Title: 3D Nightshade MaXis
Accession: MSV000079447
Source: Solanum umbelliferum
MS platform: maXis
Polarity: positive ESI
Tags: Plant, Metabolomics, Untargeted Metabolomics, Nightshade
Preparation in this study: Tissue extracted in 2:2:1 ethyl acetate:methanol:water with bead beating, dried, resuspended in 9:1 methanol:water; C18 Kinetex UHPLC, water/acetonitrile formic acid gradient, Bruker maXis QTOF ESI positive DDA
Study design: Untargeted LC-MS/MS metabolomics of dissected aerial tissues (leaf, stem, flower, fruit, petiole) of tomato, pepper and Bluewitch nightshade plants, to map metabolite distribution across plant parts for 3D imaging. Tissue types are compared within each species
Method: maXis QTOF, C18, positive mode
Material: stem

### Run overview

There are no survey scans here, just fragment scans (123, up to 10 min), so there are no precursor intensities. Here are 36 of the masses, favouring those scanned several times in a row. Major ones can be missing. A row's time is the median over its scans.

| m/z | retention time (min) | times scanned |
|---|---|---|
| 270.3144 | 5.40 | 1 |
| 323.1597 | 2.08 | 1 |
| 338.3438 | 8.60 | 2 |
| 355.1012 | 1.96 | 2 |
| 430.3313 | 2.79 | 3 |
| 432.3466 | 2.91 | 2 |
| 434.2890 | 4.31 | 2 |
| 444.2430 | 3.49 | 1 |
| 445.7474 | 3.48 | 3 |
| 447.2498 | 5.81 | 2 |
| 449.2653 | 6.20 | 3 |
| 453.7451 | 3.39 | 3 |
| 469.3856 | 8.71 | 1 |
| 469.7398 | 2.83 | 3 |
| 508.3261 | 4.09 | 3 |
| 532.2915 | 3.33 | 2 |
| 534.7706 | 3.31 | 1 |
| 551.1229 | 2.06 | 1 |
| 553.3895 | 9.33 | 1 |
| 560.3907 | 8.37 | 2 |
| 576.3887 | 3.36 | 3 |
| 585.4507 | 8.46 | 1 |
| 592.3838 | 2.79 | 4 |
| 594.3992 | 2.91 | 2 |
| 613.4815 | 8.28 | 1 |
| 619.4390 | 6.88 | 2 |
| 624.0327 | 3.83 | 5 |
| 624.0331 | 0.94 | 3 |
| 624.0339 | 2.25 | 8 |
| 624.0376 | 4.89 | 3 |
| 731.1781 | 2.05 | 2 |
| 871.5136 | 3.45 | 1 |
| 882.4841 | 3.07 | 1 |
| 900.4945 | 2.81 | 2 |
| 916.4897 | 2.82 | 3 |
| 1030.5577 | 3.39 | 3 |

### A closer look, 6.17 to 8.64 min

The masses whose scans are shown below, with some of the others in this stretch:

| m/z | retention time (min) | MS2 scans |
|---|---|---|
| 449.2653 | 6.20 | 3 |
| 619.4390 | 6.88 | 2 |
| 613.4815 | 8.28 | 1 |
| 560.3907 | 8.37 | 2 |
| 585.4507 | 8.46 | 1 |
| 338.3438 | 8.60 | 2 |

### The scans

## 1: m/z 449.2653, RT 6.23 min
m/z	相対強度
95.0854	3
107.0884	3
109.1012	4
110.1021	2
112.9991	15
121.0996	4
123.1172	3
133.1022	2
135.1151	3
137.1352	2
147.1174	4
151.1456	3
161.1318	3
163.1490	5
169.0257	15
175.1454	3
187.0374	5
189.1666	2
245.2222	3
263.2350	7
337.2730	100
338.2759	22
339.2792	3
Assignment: [M+H]+ of C22H41O7P; a weak lead is CCCCCC=CCC=CCCCCCCCC(=O)OCC(O)COP(=O)(O)OC or something close to it. Confidence 0.60. Likely class: Glycerophospholipids.
Peaks: m/z 337.2730 C21H37O3+ (CH5O4P lost) | m/z 263.2350 C18H31O+ (C4H11O6P lost) | m/z 169.0257 C4H10O5P+ | m/z 163.1490 C12H19+ | m/z 112.9991 CH6O4P+

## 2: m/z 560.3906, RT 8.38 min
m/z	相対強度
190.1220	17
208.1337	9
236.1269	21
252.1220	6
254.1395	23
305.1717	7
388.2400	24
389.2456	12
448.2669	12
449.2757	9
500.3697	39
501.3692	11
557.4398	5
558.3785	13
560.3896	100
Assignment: C31H55NNaO6+; most likely C31H55NO6 as [M+Na]+. No structure assigned. A better scan would help confirm this. Confidence 0.78.
Peaks: m/z 560.3896 precursor | m/z 500.3697 C29H51NNaO4+ (C2H4O2 lost) | m/z 448.2669 C23H39NNaO6+ (C8H16 lost) | m/z 305.1717 C16H26NaO4+ | m/z 254.1395 C13H20NO4+ | m/z 208.1337 C12H18NO2+ | m/z 190.1220 C12H16NO+

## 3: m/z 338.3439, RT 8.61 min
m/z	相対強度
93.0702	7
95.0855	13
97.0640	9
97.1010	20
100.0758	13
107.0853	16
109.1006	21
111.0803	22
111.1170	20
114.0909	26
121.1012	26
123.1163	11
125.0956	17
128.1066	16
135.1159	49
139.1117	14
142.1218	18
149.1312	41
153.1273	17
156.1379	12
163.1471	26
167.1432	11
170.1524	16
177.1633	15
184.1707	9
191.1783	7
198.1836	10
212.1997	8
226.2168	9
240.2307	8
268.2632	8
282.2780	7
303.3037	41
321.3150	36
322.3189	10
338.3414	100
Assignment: Likely the lipid FA 22:1 amide (C22H43NO, [M+H]+). Confidence 0.71.
Peaks: m/z 338.3414 precursor | m/z 321.3150 C22H41O+ (NH3 lost) | m/z 303.3037 C22H39+ (H2O + NH3 lost) | m/z 282.2780 C18H36NO+ (C4H8 lost) | m/z 268.2632 C17H34NO+ (C5H10 lost) | m/z 240.2307 C15H30NO+ (C7H14 lost) | m/z 226.2168 C14H28NO+ (C8H16 lost) | m/z 212.1997 C13H26NO+ (C9H18 lost) | m/z 198.1836 C12H24NO+ (C10H20 lost) | m/z 184.1707 C11H22NO+ (C11H22 lost) | m/z 177.1633 C13H21+ | m/z 167.1432 C11H19O+ (C11H25N lost) | m/z 163.1471 C12H19+ | m/z 156.1379 C9H18NO+ (C13H26 lost) | m/z 153.1273 C10H17O+ (C12H27N lost) | m/z 149.1312 C11H17+ | m/z 142.1218 C8H16NO+ (C14H28 lost) | m/z 139.1117 C9H15O+ (C13H29N lost) | m/z 135.1159 C10H15+ | m/z 128.1066 C7H14NO+ | m/z 125.0956 C8H13O+ | m/z 123.1163 C9H15+ | m/z 121.1012 C9H13+ | m/z 114.0909 C6H12NO+ | m/z 111.1170 C8H15+ | m/z 111.0803 C7H11O+ | m/z 109.1006 C8H13+ | m/z 107.0853 C8H11+ | m/z 100.0758 C5H10NO+ | m/z 97.1010 C7H13+ | m/z 97.0640 C6H9O+ | m/z 95.0855 C7H11+ | m/z 93.0702 C7H9+

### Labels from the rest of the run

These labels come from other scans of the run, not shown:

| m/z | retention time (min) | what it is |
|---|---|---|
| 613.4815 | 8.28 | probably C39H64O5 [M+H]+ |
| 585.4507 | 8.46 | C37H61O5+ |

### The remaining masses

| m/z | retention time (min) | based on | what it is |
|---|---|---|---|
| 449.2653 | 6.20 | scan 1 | tentatively CCCCCC=CCC=CCCCCCCCC(=O)OCC(O)COP(=O)(O)OC or an isomer, C22H41O7P [M+H]+ |
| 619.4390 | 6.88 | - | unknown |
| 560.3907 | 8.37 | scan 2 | probably C31H55NO6 [M+Na]+ |
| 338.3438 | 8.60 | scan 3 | likely FA 22:1 amide, C22H43NO [M+H]+, usually a lab contaminant |